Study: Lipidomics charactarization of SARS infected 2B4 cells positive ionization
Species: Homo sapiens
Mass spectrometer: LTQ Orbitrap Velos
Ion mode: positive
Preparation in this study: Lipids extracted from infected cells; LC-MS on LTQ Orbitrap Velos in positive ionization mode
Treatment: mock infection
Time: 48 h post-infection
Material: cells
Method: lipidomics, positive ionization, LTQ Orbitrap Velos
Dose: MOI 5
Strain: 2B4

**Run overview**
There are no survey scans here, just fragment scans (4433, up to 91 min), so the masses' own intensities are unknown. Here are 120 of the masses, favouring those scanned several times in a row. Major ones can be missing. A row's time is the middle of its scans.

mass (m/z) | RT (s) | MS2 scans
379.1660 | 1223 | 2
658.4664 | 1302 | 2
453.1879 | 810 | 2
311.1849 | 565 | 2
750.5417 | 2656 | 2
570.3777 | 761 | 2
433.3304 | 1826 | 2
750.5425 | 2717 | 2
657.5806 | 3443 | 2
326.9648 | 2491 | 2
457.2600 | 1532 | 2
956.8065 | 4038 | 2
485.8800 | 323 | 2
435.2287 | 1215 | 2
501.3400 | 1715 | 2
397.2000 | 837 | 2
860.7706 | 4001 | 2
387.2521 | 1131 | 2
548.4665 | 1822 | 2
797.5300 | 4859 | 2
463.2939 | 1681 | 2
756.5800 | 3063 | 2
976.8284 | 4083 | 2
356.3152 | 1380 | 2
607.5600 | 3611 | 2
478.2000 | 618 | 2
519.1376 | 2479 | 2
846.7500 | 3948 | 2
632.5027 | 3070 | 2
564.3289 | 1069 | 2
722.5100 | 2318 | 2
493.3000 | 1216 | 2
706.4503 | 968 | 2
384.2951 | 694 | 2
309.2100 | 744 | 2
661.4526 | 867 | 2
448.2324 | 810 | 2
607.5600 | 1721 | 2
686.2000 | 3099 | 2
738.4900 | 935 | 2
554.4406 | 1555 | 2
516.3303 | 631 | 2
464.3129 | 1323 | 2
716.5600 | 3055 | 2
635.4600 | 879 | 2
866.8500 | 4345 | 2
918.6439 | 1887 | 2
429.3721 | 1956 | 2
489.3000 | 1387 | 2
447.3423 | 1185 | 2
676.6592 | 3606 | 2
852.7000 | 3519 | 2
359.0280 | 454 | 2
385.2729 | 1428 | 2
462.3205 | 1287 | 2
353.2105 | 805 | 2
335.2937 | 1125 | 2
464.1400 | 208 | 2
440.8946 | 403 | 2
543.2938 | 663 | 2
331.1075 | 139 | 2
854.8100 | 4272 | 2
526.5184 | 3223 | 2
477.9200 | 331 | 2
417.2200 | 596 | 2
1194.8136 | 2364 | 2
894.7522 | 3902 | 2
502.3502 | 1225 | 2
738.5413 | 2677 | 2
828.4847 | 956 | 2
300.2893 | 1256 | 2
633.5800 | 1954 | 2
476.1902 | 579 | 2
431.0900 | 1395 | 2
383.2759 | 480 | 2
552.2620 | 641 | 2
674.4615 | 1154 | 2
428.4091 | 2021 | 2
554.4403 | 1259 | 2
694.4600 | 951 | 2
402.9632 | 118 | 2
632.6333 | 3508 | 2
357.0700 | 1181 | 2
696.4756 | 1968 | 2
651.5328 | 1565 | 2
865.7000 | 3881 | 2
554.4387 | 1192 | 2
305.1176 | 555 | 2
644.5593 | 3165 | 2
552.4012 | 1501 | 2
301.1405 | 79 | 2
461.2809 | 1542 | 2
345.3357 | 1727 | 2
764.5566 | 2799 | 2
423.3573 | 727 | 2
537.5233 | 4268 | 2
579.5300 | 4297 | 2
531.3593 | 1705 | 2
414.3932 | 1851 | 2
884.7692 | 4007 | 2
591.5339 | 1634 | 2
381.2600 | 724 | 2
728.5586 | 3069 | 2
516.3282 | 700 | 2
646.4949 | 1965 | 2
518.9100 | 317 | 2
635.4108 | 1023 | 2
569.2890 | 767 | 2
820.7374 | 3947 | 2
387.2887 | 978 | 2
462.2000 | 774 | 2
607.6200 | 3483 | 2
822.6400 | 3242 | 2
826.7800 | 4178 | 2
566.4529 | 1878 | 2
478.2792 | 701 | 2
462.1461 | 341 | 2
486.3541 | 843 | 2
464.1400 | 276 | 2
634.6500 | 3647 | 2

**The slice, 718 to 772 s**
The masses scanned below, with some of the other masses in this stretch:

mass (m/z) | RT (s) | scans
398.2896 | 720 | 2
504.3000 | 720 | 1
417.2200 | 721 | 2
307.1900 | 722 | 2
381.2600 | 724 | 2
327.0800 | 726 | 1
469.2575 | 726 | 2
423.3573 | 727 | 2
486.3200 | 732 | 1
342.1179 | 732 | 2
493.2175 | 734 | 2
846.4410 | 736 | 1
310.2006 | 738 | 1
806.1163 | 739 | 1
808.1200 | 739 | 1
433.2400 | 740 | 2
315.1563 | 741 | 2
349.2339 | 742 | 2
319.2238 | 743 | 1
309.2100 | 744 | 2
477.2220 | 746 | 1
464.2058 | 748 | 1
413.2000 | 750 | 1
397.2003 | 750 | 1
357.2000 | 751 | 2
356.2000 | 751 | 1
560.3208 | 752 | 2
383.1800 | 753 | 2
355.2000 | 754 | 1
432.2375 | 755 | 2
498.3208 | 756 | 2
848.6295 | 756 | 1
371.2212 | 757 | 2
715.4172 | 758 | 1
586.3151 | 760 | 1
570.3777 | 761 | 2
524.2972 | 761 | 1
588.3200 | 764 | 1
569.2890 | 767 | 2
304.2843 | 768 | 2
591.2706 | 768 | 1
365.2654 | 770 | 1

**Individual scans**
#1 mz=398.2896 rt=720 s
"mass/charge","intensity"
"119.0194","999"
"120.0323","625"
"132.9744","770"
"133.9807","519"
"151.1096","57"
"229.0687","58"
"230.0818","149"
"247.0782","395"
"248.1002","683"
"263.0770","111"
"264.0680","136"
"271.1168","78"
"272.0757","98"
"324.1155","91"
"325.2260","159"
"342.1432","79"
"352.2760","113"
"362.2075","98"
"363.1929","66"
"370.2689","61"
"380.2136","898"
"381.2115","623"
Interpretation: Best ion formula, uncertain: C22H40NO5+. A better scan would help confirm this. Some main peaks are unassigned, so the spectrum may be mixed.

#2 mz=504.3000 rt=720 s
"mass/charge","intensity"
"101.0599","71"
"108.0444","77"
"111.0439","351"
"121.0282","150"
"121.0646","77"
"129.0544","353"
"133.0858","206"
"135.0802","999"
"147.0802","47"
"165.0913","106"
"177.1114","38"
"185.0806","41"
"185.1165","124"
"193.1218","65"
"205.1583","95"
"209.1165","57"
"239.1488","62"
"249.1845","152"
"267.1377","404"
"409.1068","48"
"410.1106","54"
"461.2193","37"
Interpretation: Best ion formula, uncertain: C21H46NO12+. This spectrum alone may not be enough to confirm it.
Chance of each structure for C21H42O12 [M+NH4]+: COC(=O)COCCOCCOCCOCCOCCOCCOCCOCCOCCO (0.24); not listed (0.76)

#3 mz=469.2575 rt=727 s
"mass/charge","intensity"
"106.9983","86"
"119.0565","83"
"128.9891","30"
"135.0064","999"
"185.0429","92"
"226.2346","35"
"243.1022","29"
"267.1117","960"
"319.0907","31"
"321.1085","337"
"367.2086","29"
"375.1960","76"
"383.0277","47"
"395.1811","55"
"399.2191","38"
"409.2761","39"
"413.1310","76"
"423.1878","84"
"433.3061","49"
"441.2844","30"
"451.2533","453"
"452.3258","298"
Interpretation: Best ion formula, uncertain: C28H37O6+. A better scan would help confirm this. Some main peaks are unassigned, so the spectrum may be mixed.

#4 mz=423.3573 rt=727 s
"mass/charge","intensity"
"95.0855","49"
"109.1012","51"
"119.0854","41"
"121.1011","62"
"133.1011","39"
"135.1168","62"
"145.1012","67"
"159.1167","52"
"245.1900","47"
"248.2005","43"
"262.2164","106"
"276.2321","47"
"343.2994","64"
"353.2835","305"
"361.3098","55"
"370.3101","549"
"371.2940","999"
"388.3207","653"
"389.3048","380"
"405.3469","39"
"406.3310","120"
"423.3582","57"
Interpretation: Neutral losses: NH3 to 406.3310, H2O + NH3 to 388.3207. By mass alone: 159.1167 C12H15+, 145.1012 C11H13+, 135.1168 C10H15+, 121.1011 C9H13+, 109.1012 C8H13+. Candidate ion formulas, none certain: C25H47N2O3+ 0.89. If right, neutral C25H46N2O3, [M+H]+. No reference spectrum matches.

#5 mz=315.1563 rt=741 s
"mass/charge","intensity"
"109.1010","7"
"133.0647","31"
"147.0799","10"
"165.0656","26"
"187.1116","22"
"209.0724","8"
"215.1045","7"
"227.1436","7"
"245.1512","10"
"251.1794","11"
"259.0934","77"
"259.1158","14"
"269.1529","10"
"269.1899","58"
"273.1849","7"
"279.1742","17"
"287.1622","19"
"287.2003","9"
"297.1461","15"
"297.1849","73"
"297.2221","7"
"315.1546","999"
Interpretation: Neutral losses: H2O to 297.1461, CO to 287.1622, C4H8 to 259.0934. Composition C17H24NaO4+; not identified further. This ion alone may not settle the call.

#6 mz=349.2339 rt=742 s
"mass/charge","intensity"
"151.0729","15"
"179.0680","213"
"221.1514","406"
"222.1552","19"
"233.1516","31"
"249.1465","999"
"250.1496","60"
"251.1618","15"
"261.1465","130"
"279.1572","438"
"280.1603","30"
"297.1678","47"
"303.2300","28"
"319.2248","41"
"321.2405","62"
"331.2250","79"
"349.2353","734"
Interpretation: Candidate ion formulas, none certain: C19H34NaO4+ 0.36. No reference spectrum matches.

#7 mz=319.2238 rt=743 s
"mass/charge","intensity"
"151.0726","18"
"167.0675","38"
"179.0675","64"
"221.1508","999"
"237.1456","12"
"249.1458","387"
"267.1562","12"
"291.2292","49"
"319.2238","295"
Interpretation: C18H32NaO3+; most likely C18H32O3 as [M+Na]+. No structure assigned. A better scan would help confirm this.

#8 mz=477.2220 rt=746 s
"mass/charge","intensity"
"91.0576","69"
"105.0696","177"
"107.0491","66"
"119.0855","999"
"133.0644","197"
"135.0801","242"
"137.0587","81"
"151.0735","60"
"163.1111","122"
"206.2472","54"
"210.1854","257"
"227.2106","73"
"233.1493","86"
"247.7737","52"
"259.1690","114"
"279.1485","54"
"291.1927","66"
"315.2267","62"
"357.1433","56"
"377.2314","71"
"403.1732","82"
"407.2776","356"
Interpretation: By mass alone: 135.0801 C9H11O+, 119.0855 C9H11+, 107.0491 C7H7O+, 105.0696 C8H9+. No formula scored well. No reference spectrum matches.

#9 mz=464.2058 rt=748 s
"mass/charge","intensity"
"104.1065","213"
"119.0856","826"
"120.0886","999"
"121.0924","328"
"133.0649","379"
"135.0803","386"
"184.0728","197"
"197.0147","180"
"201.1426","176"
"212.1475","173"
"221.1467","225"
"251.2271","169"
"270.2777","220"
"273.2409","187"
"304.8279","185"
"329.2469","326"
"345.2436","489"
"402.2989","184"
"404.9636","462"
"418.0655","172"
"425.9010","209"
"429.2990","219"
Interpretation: By mass alone: 135.0803 C9H11O+, 119.0856 C9H11+, 104.1065 C5H14NO+. Often a marker: 104.1065 (choline); isomers are possible. No formula scored well. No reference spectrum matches.

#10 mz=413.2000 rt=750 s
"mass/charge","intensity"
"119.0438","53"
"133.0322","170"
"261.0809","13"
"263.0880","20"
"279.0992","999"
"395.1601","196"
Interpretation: Candidate ion formulas, none certain: C22H29N4O2S+ 0.24. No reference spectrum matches.

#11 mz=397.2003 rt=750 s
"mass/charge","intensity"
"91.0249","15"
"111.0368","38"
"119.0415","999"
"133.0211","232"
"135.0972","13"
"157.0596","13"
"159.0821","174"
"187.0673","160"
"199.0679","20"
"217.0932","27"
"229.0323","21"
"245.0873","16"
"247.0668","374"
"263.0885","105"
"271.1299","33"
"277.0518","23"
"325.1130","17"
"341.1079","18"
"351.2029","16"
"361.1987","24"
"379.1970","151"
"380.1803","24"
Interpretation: Best ion formula, uncertain: C24H29O5+. A better scan would help confirm this. Some main peaks are unassigned, so the spectrum may be mixed.

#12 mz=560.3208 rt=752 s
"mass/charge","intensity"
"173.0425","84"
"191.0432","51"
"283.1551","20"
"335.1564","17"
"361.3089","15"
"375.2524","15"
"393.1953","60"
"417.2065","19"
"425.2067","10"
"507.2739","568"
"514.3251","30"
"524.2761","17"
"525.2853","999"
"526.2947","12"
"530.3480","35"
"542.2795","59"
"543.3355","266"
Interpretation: Neutral losses: H2O + NH3 to 525.2853. Best ion formula, uncertain: C31H46NO8+. A better scan would help confirm this.

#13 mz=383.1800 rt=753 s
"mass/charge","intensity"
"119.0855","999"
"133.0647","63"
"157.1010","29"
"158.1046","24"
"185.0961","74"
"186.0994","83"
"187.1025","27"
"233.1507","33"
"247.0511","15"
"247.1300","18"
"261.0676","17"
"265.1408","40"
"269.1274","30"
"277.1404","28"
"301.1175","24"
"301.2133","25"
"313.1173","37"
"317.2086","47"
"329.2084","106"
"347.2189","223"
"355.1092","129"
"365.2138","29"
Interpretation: By mass alone: 119.0855 C9H11+. Candidate ion formulas, none certain: C18H27N2O7+ 0.14. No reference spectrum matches.

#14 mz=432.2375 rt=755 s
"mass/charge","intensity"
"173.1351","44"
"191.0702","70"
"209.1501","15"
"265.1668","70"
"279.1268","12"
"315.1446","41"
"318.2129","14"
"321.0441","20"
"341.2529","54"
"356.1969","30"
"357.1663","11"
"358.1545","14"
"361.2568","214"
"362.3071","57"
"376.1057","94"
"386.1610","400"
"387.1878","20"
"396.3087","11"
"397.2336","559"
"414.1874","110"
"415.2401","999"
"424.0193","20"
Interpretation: Composition C24H34NO6+; not identified further. A better scan would help confirm this. Some main peaks are unassigned, so the spectrum may be mixed.

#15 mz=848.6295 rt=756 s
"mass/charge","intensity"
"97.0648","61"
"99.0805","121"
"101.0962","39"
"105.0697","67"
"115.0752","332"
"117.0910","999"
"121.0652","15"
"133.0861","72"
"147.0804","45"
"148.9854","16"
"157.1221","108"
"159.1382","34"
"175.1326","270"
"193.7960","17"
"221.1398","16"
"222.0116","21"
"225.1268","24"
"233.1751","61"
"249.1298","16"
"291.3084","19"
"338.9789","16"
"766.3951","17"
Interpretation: Likely CC(O)COC(C)COC(C)COC(C)COC(C)COC(C)COC(C)COC(C)COC(C)COC(C)COC(C)COC(C)COC(C)COC(C)CO (C42H86O15, [M+NH4]+). Class: Organooxygen compounds.
Chance of each structure for C42H86O15 [M+NH4]+: CC(O)COC(C)COC(C)COC(C)COC(C)COC(C)COC(C)COC(C)COC(C)COC(C)COC(C)COC(C)COC(C)COC(C)CO (0.76); not listed (0.24)

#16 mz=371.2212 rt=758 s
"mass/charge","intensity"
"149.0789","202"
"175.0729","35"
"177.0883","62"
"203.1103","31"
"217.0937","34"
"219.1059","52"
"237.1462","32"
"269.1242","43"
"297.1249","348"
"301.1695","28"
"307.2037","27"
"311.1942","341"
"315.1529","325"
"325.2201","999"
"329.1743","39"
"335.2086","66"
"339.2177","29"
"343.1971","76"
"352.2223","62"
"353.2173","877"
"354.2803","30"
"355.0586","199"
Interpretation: Best ion formula, uncertain: C23H31O4+. Some main peaks are unassigned, so the spectrum may be mixed.

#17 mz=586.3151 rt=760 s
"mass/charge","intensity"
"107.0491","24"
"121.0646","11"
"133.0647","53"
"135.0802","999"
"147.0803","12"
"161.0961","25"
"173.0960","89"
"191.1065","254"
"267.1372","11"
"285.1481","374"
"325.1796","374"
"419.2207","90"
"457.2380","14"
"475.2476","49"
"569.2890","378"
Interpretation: Neutral losses: NH3 to 569.2890. [M+NH4]+ of C36H40O6; a weak lead is CC(C)(c1ccc(O)cc1)c1ccc(OCC(O)COc2ccc(C(C)(C)c3ccc(OCC4CO4)cc3)cc2)cc1 or something close to it. Class: Benzene and substituted derivatives.
Chance of each structure for C36H40O6 [M+NH4]+: CC(C)(c1ccc(O)cc1)c1ccc(OCC(O)COc2ccc(C(C)(C)c3ccc(OCC4CO4)cc3)cc2)cc1 (0.22); CC1(C)c2ccc(cc2)OCC(O)COc2ccc(cc2)C(C)(C)c2ccc(cc2)OCC(O)COc2ccc1cc2 (0.22); not listed (0.56)

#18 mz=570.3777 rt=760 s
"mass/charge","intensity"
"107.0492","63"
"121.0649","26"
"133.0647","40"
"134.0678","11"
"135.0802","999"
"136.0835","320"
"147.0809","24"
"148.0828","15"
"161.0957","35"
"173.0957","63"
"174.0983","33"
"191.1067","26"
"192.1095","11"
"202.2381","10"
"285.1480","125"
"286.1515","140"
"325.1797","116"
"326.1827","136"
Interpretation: Best ion formula, uncertain: C34H52NO6+. This ion alone may not settle the call.

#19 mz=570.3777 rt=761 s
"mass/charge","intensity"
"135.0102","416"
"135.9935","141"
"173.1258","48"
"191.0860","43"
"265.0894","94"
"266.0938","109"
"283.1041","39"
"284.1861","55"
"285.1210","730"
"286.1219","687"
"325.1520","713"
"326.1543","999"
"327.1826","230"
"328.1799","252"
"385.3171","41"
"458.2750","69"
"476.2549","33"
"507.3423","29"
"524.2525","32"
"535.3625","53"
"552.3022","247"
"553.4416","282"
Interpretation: Best ion formula, uncertain: C34H52NO6+. This ion alone may not settle the call.

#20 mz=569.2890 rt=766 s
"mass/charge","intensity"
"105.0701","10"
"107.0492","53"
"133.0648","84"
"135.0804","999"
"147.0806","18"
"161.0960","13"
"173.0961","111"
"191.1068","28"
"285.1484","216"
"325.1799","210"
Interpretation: [M+H]+ of C36H40O6; a weak lead is CC(C)(c1ccc(O)cc1)c1ccc(OCC(O)COc2ccc(C(C)(C)c3ccc(OCC4CO4)cc3)cc2)cc1 or something close to it. Class: Benzene and substituted derivatives.

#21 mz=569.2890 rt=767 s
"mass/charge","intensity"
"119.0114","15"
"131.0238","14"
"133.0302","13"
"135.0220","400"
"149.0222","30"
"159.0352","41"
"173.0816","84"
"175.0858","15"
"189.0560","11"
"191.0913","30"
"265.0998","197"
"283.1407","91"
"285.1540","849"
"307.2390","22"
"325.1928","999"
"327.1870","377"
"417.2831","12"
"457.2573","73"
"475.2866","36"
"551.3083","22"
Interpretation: Best ion formula, uncertain: C36H41O6+. A better scan would help confirm this.

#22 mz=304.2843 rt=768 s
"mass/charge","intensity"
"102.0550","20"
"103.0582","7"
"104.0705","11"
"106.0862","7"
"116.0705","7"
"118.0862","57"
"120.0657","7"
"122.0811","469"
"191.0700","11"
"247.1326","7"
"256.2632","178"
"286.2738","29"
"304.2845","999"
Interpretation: [M+H]+ of C17H37NO3; a weak lead is N,N-bis(2-hydroxyethyl)tridecan-1-amine oxide, CCCCCCCCCCCCC[N+]([O-])(CCO)CCO or something close to it.
Chance of each structure for C17H37NO3 [M+H]+: N,N-bis(2-hydroxyethyl)tridecan-1-amine oxide, CCCCCCCCCCCCC[N+]([O-])(CCO)CCO (0.37); not listed (0.63)

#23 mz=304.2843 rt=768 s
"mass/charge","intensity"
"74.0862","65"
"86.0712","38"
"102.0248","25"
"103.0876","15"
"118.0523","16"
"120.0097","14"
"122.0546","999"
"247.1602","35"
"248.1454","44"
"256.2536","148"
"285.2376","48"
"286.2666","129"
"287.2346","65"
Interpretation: Composition C17H38NO3+; not identified further. A better scan would help confirm this. Some main peaks are unassigned, so the spectrum may be mixed.

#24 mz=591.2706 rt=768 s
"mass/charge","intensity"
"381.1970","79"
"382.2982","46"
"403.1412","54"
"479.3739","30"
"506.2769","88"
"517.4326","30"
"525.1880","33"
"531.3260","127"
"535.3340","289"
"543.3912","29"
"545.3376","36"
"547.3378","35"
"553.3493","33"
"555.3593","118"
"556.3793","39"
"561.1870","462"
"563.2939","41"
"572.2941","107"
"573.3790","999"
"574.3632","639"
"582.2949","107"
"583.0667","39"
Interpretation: Comes out with scan 20, and together they fit one molecule, C36H40O6, as [M+H]+ there and [M+Na]+ here. The ion is then C36H40NaO6+.

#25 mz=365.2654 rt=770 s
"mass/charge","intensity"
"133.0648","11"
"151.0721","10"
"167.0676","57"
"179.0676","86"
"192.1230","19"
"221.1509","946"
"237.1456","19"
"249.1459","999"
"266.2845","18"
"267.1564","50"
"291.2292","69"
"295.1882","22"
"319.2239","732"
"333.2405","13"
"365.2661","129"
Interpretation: Neutral losses: C2H6O to 319.2239. Candidate ion formulas, none certain: C20H38NaO4+ 0.12. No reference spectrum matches.

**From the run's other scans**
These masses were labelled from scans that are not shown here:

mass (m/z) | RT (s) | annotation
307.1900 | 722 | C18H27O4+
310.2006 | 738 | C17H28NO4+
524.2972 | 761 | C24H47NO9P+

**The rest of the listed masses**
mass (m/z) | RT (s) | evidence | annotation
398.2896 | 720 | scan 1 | tentatively C22H40NO5+ (the spectrum may be mixed)
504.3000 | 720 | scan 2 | tentatively C21H46NO12+
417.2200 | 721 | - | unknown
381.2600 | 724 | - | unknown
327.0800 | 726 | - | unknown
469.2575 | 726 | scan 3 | tentatively C28H37O6+ (the spectrum may be mixed)
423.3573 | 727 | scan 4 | unknown
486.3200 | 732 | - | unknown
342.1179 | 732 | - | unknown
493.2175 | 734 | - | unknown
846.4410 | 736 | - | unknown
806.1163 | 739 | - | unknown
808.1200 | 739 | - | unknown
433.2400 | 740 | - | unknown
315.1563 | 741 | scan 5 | probably C17H24NaO4+
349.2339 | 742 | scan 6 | unknown
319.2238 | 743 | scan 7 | probably C18H32O3 [M+Na]+
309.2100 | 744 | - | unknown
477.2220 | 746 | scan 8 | unknown
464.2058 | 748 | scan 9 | unknown
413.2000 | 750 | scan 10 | unknown
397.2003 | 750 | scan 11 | tentatively C24H29O5+ (the spectrum may be mixed)
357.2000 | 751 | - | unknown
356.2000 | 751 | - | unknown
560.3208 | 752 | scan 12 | tentatively C31H46NO8+
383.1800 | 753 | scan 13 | unknown
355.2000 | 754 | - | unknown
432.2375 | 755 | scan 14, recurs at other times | probably C24H34NO6+ (the spectrum may be mixed) (perhaps background, or a peak's tail)
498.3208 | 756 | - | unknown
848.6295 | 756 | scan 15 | likely CC(O)COC(C)COC(C)COC(C)COC(C)COC(C)COC(C)COC(C)COC(C)COC(C)COC(C)COC(C)COC(C)COC(C)CO, C42H86O15 [M+NH4]+, usually a lab contaminant
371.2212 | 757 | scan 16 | tentatively C23H31O4+ (the spectrum may be mixed)
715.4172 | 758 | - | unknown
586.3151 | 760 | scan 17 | tentatively CC(C)(c1ccc(O)cc1)c1ccc(OCC(O)COc2ccc(C(C)(C)c3ccc(OCC4CO4)cc3)cc2)cc1 or an isomer, C36H40O6 [M+NH4]+, usually a lab contaminant
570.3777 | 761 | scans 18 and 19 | tentatively C34H52NO6+
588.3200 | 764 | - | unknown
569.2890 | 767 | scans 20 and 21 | tentatively CC(C)(c1ccc(O)cc1)c1ccc(OCC(O)COc2ccc(C(C)(C)c3ccc(OCC4CO4)cc3)cc2)cc1 or an isomer, C36H40O6 [M+H]+, usually a lab contaminant
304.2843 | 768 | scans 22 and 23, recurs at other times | tentatively N,N-bis(2-hydroxyethyl)tridecan-1-amine oxide or an isomer, C17H37NO3 [M+H]+, usually a lab contaminant (perhaps background, or a peak's tail)
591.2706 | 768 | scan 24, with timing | probably [M+Na]+ of the molecule that gives 569.2890 (C36H40O6), usually a lab contaminant
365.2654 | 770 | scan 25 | unknown

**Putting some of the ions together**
- At 767 s, 2 masses probably come from one molecule, tentatively CC(C)(c1ccc(O)cc1)c1ccc(OCC(O)COc2ccc(C(C)(C)c3ccc(OCC4CO4)cc3)cc2)cc1 or an isomer (C36H40O6), usually a lab contaminant: 569.2890 [M+H]+ and 591.2706 [M+Na]+.